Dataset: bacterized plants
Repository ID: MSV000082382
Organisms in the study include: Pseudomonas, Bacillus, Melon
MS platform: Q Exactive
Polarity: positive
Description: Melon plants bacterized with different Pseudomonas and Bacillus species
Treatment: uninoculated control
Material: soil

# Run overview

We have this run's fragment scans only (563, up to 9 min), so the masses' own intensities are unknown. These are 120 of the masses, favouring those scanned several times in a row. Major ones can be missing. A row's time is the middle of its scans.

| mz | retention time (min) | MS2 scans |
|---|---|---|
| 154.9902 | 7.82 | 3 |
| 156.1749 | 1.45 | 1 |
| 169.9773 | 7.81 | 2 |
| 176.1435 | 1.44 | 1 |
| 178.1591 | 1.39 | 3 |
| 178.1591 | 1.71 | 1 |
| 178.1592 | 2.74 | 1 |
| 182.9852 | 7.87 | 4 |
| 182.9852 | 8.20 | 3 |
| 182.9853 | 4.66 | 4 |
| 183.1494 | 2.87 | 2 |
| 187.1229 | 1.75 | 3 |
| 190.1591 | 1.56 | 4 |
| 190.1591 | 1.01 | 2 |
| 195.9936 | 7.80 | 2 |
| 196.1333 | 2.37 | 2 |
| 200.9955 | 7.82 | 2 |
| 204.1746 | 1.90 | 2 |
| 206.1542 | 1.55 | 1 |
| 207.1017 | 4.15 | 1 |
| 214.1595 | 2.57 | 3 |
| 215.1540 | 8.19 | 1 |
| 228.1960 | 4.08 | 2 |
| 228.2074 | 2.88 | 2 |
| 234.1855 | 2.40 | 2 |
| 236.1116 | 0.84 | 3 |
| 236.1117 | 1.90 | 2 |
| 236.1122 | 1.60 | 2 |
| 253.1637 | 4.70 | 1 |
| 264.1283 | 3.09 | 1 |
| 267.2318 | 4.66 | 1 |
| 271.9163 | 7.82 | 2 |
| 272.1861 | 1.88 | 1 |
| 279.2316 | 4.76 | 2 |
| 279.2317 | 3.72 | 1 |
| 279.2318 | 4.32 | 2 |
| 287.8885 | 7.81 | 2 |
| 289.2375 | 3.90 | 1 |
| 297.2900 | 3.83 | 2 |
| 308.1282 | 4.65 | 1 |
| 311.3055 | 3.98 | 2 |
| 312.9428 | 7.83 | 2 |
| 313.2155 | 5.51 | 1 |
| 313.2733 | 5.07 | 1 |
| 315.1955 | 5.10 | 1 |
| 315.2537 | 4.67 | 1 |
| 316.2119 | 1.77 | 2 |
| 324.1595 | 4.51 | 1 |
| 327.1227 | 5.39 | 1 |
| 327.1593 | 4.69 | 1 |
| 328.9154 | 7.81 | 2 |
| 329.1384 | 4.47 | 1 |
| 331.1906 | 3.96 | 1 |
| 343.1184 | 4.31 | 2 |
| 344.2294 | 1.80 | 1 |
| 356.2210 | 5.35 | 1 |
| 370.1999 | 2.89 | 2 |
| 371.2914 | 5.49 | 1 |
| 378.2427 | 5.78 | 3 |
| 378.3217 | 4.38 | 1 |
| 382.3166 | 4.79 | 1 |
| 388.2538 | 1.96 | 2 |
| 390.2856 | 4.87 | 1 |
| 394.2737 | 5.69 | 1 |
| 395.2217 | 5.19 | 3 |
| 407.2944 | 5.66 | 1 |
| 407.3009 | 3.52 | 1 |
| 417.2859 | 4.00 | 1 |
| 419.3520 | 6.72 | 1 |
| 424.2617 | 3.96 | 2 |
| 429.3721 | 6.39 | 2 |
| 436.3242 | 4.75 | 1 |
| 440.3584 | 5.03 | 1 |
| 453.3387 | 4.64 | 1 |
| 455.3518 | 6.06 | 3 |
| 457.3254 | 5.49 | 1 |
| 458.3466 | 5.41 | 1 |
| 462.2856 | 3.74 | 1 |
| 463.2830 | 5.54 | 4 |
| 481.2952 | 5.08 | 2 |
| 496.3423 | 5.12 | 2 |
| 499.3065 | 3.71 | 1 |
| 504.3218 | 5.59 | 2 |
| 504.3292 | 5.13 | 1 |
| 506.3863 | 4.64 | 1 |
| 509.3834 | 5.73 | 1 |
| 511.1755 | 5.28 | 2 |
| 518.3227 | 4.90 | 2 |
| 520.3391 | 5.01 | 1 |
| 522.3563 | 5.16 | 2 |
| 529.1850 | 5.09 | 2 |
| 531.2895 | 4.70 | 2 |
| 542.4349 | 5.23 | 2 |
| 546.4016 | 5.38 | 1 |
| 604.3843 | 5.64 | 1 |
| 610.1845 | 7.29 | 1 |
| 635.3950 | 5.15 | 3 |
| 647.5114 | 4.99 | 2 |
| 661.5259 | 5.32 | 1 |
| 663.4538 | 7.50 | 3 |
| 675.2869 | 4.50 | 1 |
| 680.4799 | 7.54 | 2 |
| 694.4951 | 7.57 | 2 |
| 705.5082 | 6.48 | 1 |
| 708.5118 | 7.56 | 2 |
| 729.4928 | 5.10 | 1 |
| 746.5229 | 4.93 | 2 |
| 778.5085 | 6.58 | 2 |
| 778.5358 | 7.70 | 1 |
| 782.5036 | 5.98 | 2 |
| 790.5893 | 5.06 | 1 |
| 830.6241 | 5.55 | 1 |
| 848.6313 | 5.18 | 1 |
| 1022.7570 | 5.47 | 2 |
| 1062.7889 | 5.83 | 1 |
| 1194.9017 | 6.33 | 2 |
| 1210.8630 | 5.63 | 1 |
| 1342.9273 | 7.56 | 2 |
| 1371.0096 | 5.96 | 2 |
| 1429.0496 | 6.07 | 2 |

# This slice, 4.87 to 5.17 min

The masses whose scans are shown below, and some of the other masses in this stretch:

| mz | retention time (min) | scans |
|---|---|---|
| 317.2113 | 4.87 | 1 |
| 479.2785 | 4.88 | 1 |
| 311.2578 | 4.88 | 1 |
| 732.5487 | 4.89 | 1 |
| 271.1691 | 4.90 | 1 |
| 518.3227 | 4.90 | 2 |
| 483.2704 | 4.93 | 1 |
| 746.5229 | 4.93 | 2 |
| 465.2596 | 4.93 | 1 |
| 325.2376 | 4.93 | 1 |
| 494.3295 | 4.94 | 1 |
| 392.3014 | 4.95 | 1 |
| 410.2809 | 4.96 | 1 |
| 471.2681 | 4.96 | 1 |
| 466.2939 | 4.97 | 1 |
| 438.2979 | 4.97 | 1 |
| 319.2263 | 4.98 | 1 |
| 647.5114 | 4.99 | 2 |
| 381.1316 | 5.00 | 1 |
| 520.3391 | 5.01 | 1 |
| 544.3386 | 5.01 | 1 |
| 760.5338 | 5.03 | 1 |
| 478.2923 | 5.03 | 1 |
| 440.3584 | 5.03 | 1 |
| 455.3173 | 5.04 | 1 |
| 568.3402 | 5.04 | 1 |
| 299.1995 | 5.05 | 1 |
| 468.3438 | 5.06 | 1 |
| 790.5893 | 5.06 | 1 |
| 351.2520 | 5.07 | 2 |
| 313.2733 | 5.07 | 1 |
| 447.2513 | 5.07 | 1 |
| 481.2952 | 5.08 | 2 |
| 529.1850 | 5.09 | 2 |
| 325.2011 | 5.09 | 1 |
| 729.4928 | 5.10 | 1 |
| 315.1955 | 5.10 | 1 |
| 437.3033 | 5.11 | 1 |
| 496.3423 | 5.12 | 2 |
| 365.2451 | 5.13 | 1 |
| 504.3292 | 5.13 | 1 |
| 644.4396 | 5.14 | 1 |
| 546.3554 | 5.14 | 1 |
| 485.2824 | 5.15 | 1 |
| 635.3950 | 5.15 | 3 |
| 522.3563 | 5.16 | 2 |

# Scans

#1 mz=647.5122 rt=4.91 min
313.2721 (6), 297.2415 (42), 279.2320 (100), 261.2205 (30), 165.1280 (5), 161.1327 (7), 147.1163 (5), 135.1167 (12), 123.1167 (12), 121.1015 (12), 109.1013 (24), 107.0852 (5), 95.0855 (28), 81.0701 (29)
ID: By mass alone: 165.1280 C11H17O+, 161.1327 C12H17+, 135.1167 C10H15+, 123.1167 C9H15+, 121.1015 C9H13+, 109.1013 C8H13+, 95.0855 C7H11+, 81.0701 C6H9+. Candidate ion formulas, none certain: C36H71O9+ 0.31; C35H72N2O6P+ 0.13.

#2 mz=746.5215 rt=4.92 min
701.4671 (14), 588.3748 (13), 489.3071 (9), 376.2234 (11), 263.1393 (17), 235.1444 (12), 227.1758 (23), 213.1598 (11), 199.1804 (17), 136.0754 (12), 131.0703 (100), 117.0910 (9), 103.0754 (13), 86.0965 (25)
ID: Best ion formula, uncertain: C36H76NO14+. This scan alone may not settle the call. Confidence 0.80.
Annotated peaks: 103.0754 C5H11O2+; 117.0910 C6H13O2+; 131.0703 C6H11O3+; 376.2234 C22H32O5+•; 701.4671 C34H69O14+ (C2H7N lost)

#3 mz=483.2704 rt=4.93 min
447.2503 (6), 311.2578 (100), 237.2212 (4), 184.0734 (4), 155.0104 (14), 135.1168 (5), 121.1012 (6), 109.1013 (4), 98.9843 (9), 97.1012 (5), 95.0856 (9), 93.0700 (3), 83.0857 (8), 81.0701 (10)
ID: Ion C22H44O9P+, likely [M+H]+ of C22H43O9P; structure open. Confidence 0.98.
Annotated peaks: 81.0701 C6H9+; 83.0857 C6H11+; 95.0856 C7H11+; 97.1012 C7H13+; 98.9843 H4O4P+; 109.1013 C8H13+; 121.1012 C9H13+; 135.1168 C10H15+; 155.0104 C3H8O5P+; 311.2578 C19H35O3+ (C3H9O6P lost); 447.2503 C22H40O7P+ (2 H2O lost)

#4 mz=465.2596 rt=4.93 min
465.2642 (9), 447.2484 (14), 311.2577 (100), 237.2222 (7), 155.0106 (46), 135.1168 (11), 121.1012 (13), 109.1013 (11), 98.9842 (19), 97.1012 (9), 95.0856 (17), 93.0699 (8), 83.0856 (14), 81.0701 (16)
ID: Comes out with scan 3, and together they fit one molecule, C22H43O9P, as [M+H]+ there and [M+H-H2O]+ here. So this ion is probably C22H42O8P+.
Annotated peaks: 81.0701 C6H9+; 83.0856 C6H11+; 93.0699 C7H9+; 95.0856 C7H11+; 97.1012 C7H13+; 98.9842 H4O4P+; 109.1013 C8H13+; 121.1012 C9H13+; 135.1168 C10H15+; 155.0106 C3H8O5P+; 237.2222 C16H29O+; 311.2577 C19H35O3+ (C3H7O5P lost); 447.2484 C22H40O7P+ (H2O lost); 465.2642 precursor

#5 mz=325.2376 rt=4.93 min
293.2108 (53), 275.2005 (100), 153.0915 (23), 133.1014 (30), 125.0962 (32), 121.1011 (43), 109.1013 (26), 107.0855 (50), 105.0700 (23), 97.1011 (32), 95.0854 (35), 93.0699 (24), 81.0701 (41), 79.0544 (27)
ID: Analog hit: FA 18:2;O3 | [M+H-H2O]+ | delta +14.0157 | +CH2. Ion formula C19H33O4+. Probably one more CH2 (methylated form or homolog); the site is not known. Treat the relationship as a lead only.
Annotated peaks: 79.0544 C6H7+; 81.0701 C6H9+; 93.0699 C7H9+; 95.0854 C7H11+; 97.1011 C7H13+; 105.0700 C8H9+; 107.0855 C8H11+; 109.1013 C8H13+; 121.1011 C9H13+; 125.0962 C8H13O+; 133.1014 C10H13+ (C9H20O4 lost); 275.2005 C18H27O2+; 293.2108 C18H29O3+ (CH4O lost)

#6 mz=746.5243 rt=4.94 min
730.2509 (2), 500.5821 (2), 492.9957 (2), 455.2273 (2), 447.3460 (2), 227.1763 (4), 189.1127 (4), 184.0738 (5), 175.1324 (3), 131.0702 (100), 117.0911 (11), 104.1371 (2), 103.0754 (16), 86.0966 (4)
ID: Ion C36H76NO14+, likely [M+NH4]+ of C36H72O14; structure open. Confidence 0.73.
Annotated peaks: 103.0754 C5H11O2+; 117.0911 C6H13O2+; 131.0702 C6H11O3+; 189.1127 C9H17O4+
Possible structures for C36H72O14 [M+NH4]+ (probability): 0.10 CC(O)COC(C)COC(C)COC(C)COC(C)COC(C)COC(C)COC(C)COC(C)COC(C)COC(C)COC(C)C(=O)O (in silico); 0.05 CC(O)COC(C)COC(C)COC(C)COC(C)COC(C)COC(C)COC(C)COC(C)COC(C)COC(C)COCCC(=O)O; 0.85 none of these

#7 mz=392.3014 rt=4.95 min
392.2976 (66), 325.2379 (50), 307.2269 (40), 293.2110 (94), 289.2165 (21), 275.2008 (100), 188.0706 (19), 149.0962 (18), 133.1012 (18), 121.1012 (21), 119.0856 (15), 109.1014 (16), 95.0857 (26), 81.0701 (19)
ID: Candidate ion formulas, none certain: C20H42NO6+ 0.68. Assuming C20H42NO6+: assigned ions: 325.2379 C19H33O4+, 307.2269 C19H31O3+, 293.2110 C18H29O3+, 289.2165 C19H29O2+, 275.2008 C18H27O2+, 149.0962 C10H13O+, 133.1012 C10H13+, 121.1012 C9H13+, 119.0856 C9H11+, 109.1014 C8H13+, 95.0857 C7H11+, 81.0701 C6H9+.

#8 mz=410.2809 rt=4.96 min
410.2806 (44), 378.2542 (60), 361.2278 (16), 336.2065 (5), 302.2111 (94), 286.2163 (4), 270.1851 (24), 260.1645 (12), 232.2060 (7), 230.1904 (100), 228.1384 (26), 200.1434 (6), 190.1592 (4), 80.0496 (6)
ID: Formula C25H35N3O2, ion [M+H]+. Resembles Marineosin a (COC1CC(c2ccc[nH]2)=NC12OC(C)CC1CCCCCCCc3ccc([nH]3)C12) but not peak for peak; possibly an isomer.
Annotated peaks: 80.0496 C5H6N+; 190.1592 C13H20N+; 200.1434 C14H18N+; 228.1384 C15H18NO+ (C10H18N2O lost); 230.1904 C16H24N+ (C9H12N2O2 lost); 232.2060 C16H26N+ (C9H10N2O2 lost); 260.1645 C16H22NO2+ (C9H14N2 lost); 270.1851 C18H24NO+ (C7H12N2O lost); 286.2163 C19H28NO+ (C6H8N2O lost); 302.2111 C19H28NO2+ (C6H8N2 lost); 336.2065 C21H26N3O+ (C4H10O lost); 361.2278 C24H29N2O+; 378.2542 C24H32N3O+ (CH4O lost); 410.2806 precursor

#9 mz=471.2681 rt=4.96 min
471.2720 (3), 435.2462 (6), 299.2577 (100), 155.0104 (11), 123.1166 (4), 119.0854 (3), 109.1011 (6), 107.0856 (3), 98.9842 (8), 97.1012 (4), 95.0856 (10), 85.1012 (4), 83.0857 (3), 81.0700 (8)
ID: By mass alone: 109.1011 C8H13+, 95.0856 C7H11+, 81.0700 C6H9+.

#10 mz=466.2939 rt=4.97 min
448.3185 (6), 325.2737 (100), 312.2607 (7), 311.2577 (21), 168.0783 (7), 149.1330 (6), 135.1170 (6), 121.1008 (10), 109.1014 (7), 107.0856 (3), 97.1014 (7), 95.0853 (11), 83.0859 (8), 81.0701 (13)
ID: LPE 17:1, C22H44NO7P, [M+H]+; lysophosphatidylethanolamine by its class-specific fragments.
Annotated peaks: 81.0701 C6H9+; 83.0859 C6H11+; 95.0853 C7H11+; 97.1014 C7H13+; 109.1014 C8H13+; 121.1008 C9H13+; 135.1170 C10H15+; 149.1330 C11H17+; 168.0783 C5H15NO3P+; 311.2577 C19H35O3+ (C3H10NO4P lost); 325.2737 C20H37O3+ (C2H8NO4P lost)

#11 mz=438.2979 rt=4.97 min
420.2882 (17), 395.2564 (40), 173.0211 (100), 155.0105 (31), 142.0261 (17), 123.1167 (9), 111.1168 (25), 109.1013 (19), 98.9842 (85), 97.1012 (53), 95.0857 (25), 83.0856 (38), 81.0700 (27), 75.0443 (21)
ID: A weak lead: LPE O-16:1, C21H44NO6P, [M+H]+. Confidence 0.61.
Annotated peaks: 75.0443 C3H7O2+; 81.0700 C6H9+; 83.0856 C6H11+; 95.0857 C7H11+; 97.1012 C7H13+; 98.9842 H4O4P+; 109.1013 C8H13+; 111.1168 C8H15+; 123.1167 C9H15+; 142.0261 C2H9NO4P+; 155.0105 C3H8O5P+; 173.0211 C3H10O6P+; 395.2564 C19H40O6P+ (C2H5N lost); 420.2882 C21H43NO5P+ (H2O lost)

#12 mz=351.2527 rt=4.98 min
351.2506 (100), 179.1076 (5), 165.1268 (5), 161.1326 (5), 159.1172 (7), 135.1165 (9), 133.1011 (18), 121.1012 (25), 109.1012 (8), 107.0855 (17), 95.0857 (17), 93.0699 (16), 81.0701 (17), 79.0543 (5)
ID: Ion C21H35O4+, likely [M+H]+ of C21H34O4; structure open. Confidence 0.70.
Annotated peaks: 79.0543 C6H7+; 81.0701 C6H9+; 93.0699 C7H9+; 95.0857 C7H11+; 107.0855 C8H11+; 109.1012 C8H13+; 121.1012 C9H13+; 133.1011 C10H13+; 135.1165 C10H15+; 159.1172 C12H15+ (C9H20O4 lost); 161.1326 C12H17+ (C9H18O4 lost); 165.1268 C11H17O+ (C10H18O3 lost); 179.1076 C11H15O2+ (C10H20O2 lost); 351.2506 precursor
Possible structures for C21H34O4 [M+H]+ (probability): 0.06 methyl 16-methoxy-9-oxononadeca-10,12,14-trienoate, CCCC(C=CC=CC=CC(=O)CCCCCCCC(=O)OC)OC; 0.04 methyl 18-methoxy-11-oxononadeca-12,14,16-trienoate, COC(=O)CCCCCCCCCC(=O)C=CC=CC=CC(C)OC; 0.90 none of these

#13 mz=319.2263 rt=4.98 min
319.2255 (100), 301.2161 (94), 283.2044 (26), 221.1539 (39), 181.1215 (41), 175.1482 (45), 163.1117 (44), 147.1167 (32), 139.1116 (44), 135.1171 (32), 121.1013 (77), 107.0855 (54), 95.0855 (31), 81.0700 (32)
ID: The ion is C20H31O3+. Confidence 1.00.
Annotated peaks: 81.0700 C6H9+; 95.0855 C7H11+; 107.0855 C8H11+; 121.1013 C9H13+ (C11H18O3 lost); 135.1171 C10H15+ (C10H16O3 lost); 139.1116 C9H15O+ (C11H16O2 lost); 147.1167 C11H15+ (C9H16O3 lost); 163.1117 C11H15O+ (C9H16O2 lost); 175.1482 C13H19+ (C7H12O3 lost); 181.1215 C11H17O2+ (C9H14O lost); 221.1539 C14H21O2+ (C6H10O lost); 283.2044 C20H27O+ (2 H2O lost); 301.2161 C20H29O2+ (H2O lost); 319.2255 precursor

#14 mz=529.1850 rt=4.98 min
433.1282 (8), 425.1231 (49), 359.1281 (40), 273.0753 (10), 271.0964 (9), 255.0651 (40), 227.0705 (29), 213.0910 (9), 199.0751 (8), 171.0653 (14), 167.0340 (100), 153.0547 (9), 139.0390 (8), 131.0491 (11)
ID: Ion C31H29O8+, likely [M+H]+ of C31H28O8; structure open. Confidence 0.96.
Annotated peaks: 131.0491 C9H7O+; 139.0390 C7H7O3+; 153.0547 C8H9O3+; 167.0340 C8H7O4+; 171.0653 C8H11O4+; 199.0751 C13H11O2+; 213.0910 C14H13O2+; 227.0705 C14H11O3+; 255.0651 C15H11O4+; 271.0964 C16H15O4+; 273.0753 C15H13O5+; 359.1281 C23H19O4+ (C8H10O4 lost); 425.1231 C23H21O8+ (C8H8 lost); 433.1282 C25H21O7+ (C6H8O lost)

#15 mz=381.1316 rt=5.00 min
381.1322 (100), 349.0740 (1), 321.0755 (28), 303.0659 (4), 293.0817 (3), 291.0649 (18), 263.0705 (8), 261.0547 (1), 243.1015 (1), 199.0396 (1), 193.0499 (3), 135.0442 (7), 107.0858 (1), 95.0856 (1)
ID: Candidate ion formulas, none certain: C22H21O6+ 0.22.

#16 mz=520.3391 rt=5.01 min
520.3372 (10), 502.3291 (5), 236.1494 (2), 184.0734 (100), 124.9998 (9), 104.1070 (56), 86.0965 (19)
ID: Level 3: LPC 18:2 | C26H50NO7P | [M+H]+.
Annotated peaks: 86.0965 C5H12N+; 104.1070 C5H14NO+; 124.9998 C2H6O4P+; 184.0734 C5H15NO4P+; 502.3291 C26H49NO6P+ (H2O lost); 520.3372 precursor

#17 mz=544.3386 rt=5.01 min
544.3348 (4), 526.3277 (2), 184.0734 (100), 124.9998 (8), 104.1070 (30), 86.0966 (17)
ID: Fragments are those of a lysophosphatidylcholine. Mass fits LPC 20:4, C28H50NO7P, as [M+H]+. The chain is known only by its carbons and double bonds.
Annotated peaks: 86.0966 C5H12N+; 104.1070 C5H14NO+; 124.9998 C2H6O4P+; 184.0734 C5H15NO4P+; 544.3348 precursor

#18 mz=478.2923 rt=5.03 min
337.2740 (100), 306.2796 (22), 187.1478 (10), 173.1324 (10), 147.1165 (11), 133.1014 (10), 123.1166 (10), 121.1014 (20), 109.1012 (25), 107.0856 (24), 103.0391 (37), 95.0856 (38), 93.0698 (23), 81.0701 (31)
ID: Fragments are those of a lysophosphatidylethanolamine. Mass fits LPE 18:2, C23H44NO7P, as [M+H]+. The chain is known only by its carbons and double bonds.
Annotated peaks: 81.0701 C6H9+; 93.0698 C7H9+; 95.0856 C7H11+; 103.0391 C4H7O3+; 107.0856 C8H11+; 109.1012 C8H13+; 121.1014 C9H13+; 123.1166 C9H15+; 133.1014 C10H13+; 147.1165 C11H15+; 173.1324 C13H17+; 187.1478 C14H19+; 306.2796 C20H36NO+ (C3H9O6P lost); 337.2740 C21H37O3+ (C2H8NO4P lost)

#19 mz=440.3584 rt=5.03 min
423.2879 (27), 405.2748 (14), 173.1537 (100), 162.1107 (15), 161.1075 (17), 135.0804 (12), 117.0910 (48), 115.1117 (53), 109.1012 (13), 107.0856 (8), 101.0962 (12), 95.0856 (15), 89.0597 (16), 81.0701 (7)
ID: Ion C22H50NO7+, likely [M+NH4]+ of C22H46O7; structure open. Confidence 0.94. Class: Organooxygen compounds.
Annotated peaks: 81.0701 C6H9+; 89.0597 C4H9O2+; 95.0856 C7H11+; 101.0962 C6H13O+; 107.0856 C8H11+; 109.1012 C8H13+; 115.1117 C7H15O+; 117.0910 C6H13O2+; 135.0804 C9H11O+; 173.1537 C10H21O2+
Possible structures for C22H46O7 [M+NH4]+ (probability): 0.24 CCCCOCC(C)OCC(C)OCC(C)OCC(C)OCC(C)OCC(C)O; 0.07 CCCCOC(C)COC(C)COC(C)COC(C)COC(C)COC(C)CO; 0.69 none of these

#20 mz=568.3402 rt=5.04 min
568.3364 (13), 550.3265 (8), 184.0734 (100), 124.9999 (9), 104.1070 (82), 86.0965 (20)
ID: LPC 22:6, C30H50NO7P, [M+H]+; lysophosphatidylcholine by its class-specific fragments.
Annotated peaks: 86.0965 C5H12N+; 104.1070 C5H14NO+; 124.9999 C2H6O4P+; 184.0734 C5H15NO4P+; 550.3265 C30H49NO6P+ (H2O lost); 568.3364 precursor

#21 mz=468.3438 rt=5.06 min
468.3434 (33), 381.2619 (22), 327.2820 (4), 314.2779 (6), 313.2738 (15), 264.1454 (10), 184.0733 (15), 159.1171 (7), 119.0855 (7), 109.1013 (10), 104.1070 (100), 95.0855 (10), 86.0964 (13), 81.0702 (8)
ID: By mass alone: 159.1171 C12H15+, 119.0855 C9H11+, 109.1013 C8H13+, 104.1070 C5H14NO+, 95.0855 C7H11+, 86.0964 C5H12N+, 81.0702 C6H9+. Commonly read as 104.1070 (choline), though other structures fit. Candidate ion formulas, none certain: C25H46N3O5+ 0.38; C23H51NO6P+ 0.14. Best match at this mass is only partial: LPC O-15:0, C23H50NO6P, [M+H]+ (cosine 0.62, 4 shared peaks).

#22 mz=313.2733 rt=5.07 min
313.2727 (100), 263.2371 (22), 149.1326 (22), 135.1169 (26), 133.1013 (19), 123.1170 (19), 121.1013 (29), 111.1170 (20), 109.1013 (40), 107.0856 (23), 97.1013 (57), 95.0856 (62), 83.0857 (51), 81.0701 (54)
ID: The ion is C19H37O3+. Confidence 0.99. Class: Fatty Acyls.
Annotated peaks: 81.0701 C6H9+; 83.0857 C6H11+; 95.0856 C7H11+; 97.1013 C7H13+; 107.0856 C8H11+; 109.1013 C8H13+; 111.1170 C8H15+; 121.1013 C9H13+; 123.1170 C9H15+ (C10H22O3 lost); 133.1013 C10H13+; 135.1169 C10H15+; 149.1326 C11H17+; 263.2371 C18H31O+; 313.2727 precursor
Possible structures for C19H36O3 [M+H]+ (probability): 0.14 CCCCCCCCC1OC1CCCCCCCC(=O)OC; 0.86 none of these

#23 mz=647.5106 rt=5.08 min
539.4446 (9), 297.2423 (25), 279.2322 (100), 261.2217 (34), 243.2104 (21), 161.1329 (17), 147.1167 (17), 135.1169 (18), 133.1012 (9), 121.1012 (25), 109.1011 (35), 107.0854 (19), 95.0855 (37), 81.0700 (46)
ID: Candidate ion formulas, none certain: C36H71O9+ 0.59; C37H67N4O5+ 0.12. The first would be C36H70O9 as [M+H]+. Assuming C36H71O9+: assigned product ions: 297.2423 C18H33O3+, 279.2322 C18H31O2+, 261.2217 C18H29O+, 243.2104 C18H27+, 161.1329 C12H17+, 147.1167 C11H15+, 135.1169 C10H15+, 133.1012 C10H13+, 121.1012 C9H13+, 109.1011 C8H13+, 107.0854 C8H11+, 95.0855 C7H11+, 81.0700 C6H9+.

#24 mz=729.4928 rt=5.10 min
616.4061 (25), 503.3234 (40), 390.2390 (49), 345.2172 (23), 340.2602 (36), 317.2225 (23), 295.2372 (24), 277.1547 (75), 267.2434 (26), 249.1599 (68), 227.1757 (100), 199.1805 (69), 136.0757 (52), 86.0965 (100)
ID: Ion C39H65N6O7+, likely [M+H]+ of C39H64N6O7; structure open. Confidence 0.98. Class: Carboxylic acids and derivatives.
Annotated peaks: 86.0965 C5H12N+; 136.0757 C8H10NO+; 199.1805 C11H23N2O+; 227.1757 C12H23N2O2+; 249.1599 C14H21N2O2+; 267.2434 C16H31N2O+; 277.1547 C15H21N2O3+; 295.2372 C17H31N2O2+; 317.2225 C19H29N2O2+; 340.2602 C18H34N3O3+; 345.2172 C20H29N2O3+; 390.2390 C21H32N3O4+; 503.3234 C27H43N4O5+; 616.4061 C33H54N5O6+ (C6H11NO lost)

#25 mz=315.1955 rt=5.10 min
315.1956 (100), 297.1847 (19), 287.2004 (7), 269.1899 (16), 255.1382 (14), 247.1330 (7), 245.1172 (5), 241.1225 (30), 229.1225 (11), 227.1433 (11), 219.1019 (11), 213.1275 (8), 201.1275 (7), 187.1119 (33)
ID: The ion is C20H27O3+. Confidence 1.00.
Annotated peaks: 187.1119 C13H15O+ (C7H12O2 lost); 201.1275 C14H17O+ (C6H10O2 lost); 213.1275 C15H17O+ (C5H10O2 lost); 219.1019 C13H15O3+ (C7H12 lost); 227.1433 C16H19O+ (C4H8O2 lost); 229.1225 C15H17O2+ (C5H10O lost); 241.1225 C16H17O2+ (C4H10O lost); 245.1172 C15H17O3+ (C5H10 lost); 247.1330 C15H19O3+ (C5H8 lost); 255.1382 C17H19O2+ (C3H8O lost); 269.1899 C19H25O+ (CH2O2 lost); 287.2004 C19H27O2+ (CO lost); 297.1847 C20H25O2+ (H2O lost); 315.1956 precursor

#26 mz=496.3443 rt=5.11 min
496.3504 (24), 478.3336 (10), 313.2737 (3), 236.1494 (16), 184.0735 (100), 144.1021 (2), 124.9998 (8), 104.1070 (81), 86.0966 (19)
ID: By mass alone: 104.1070 C5H14NO+, 86.0966 C5H12N+. Commonly read as 104.1070 (choline), though other structures fit.

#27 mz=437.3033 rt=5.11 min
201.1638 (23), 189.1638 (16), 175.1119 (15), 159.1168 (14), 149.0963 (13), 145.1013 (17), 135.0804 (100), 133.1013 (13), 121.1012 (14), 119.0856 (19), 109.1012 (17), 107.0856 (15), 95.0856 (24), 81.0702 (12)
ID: The ion is C29H41O3+. Confidence 0.98.
Annotated peaks: 81.0702 C6H9+; 95.0856 C7H11+; 107.0856 C8H11+; 109.1012 C8H13+; 119.0856 C9H11+; 121.1012 C9H13+; 133.1013 C10H13+; 135.0804 C9H11O+; 145.1013 C11H13+; 149.0963 C10H13O+; 159.1168 C12H15+; 175.1119 C12H15O+; 189.1638 C14H21+; 201.1638 C15H21+

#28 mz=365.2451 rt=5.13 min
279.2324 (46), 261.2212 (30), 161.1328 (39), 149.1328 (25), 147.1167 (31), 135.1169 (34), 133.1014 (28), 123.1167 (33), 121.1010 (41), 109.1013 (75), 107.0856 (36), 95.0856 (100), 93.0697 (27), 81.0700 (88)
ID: By mass alone: 161.1328 C12H17+, 149.1328 C11H17+, 147.1167 C11H15+, 135.1169 C10H15+, 133.1014 C10H13+, 123.1167 C9H15+, 121.1010 C9H13+, 109.1013 C8H13+, 107.0856 C8H11+, 95.0856 C7H11+, 93.0697 C7H9+, 81.0700 C6H9+. Candidate ion formulas, none certain: C20H33N2O4+ 0.34; C18H38O5P+ 0.13.

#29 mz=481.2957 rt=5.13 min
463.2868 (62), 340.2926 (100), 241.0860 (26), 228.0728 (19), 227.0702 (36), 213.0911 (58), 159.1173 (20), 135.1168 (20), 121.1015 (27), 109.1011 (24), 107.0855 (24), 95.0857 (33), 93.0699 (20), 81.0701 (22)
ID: The ion is C30H41O5+. This scan alone may not settle the call. Confidence 0.93.
Annotated peaks: 81.0701 C6H9+; 93.0699 C7H9+; 95.0857 C7H11+; 107.0855 C8H11+; 109.1011 C8H13+; 121.1015 C9H13+; 135.1168 C10H15+; 159.1173 C12H15+; 213.0911 C14H13O2+; 227.0702 C14H11O3+; 241.0860 C15H13O3+; 463.2868 C30H39O4+ (H2O lost)

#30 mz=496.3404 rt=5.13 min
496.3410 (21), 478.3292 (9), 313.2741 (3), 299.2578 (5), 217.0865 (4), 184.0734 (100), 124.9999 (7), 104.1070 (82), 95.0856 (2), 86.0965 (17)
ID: Level 3: LPC 16:0 | C24H50NO7P | [M+H]+. Branching and the place of the chain on the backbone are not determined.
Annotated peaks: 86.0965 C5H12N+; 104.1070 C5H14NO+; 124.9999 C2H6O4P+; 184.0734 C5H15NO4P+; 299.2578 C18H35O3+ (C6H16NO4P lost); 478.3292 C24H49NO6P+ (H2O lost); 496.3410 precursor

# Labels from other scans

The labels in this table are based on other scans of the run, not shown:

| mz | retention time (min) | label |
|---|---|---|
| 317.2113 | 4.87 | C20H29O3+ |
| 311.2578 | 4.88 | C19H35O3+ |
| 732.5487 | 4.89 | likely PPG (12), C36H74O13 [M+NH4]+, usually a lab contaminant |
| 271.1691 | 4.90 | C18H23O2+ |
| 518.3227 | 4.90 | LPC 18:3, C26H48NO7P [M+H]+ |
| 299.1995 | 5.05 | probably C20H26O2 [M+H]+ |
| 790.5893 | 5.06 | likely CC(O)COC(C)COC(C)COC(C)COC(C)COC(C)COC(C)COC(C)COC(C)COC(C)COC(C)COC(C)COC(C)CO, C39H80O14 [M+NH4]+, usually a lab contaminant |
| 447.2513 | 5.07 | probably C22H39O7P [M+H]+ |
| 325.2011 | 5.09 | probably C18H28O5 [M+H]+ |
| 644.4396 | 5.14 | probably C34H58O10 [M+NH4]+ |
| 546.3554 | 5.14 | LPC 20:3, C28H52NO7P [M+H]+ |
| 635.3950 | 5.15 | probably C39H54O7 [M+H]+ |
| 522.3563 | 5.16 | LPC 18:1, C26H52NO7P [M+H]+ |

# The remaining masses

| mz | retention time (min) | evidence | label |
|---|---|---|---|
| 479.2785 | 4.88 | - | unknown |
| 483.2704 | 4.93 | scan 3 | probably C22H43O9P [M+H]+ |
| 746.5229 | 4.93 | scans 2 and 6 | probably C36H72O14 [M+NH4]+ |
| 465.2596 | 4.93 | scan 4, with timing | probably [M+H-H2O]+ of the molecule that gives 483.2704 (C22H43O9P) |
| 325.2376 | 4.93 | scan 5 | C19H33O4+ |
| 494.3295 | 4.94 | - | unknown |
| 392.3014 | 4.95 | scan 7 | unknown |
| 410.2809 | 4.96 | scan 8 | tentatively Marineosin a or an isomer, C25H35N3O2 [M+H]+ |
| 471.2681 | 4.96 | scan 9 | unknown |
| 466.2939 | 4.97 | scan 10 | LPE 17:1, C22H44NO7P [M+H]+ |
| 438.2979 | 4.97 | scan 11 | tentatively LPE O-16:1, C21H44NO6P [M+H]+ |
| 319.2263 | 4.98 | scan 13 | C20H31O3+ |
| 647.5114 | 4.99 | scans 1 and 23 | unknown |
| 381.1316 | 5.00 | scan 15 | unknown |
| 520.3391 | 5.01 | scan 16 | LPC 18:2, C26H50NO7P [M+H]+ |
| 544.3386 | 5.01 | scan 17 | LPC 20:4, C28H50NO7P [M+H]+ |
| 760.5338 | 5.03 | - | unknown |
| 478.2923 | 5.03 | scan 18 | LPE 18:2, C23H44NO7P [M+H]+ |
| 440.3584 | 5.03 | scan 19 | probably C22H46O7 [M+NH4]+ |
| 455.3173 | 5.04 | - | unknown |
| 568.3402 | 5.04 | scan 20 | LPC 22:6, C30H50NO7P [M+H]+ |
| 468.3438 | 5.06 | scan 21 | unknown |
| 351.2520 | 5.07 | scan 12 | probably C21H34O4 [M+H]+ |
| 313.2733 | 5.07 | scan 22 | C19H37O3+ |
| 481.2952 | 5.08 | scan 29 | probably C30H41O5+ |
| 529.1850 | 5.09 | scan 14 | probably C31H28O8 [M+H]+ |
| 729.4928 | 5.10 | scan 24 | probably C39H64N6O7 [M+H]+ |
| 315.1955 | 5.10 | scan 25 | C20H27O3+ |
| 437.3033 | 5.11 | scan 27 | C29H41O3+ |
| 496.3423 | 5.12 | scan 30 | LPC 16:0, C24H50NO7P [M+H]+ |
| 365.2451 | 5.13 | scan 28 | unknown |
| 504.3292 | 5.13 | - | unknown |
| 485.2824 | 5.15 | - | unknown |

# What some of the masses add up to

- At 4.93 min, 2 masses probably come from one molecule, C22H43O9P: 483.2704 [M+H]+ and 465.2596 [M+H-H2O]+.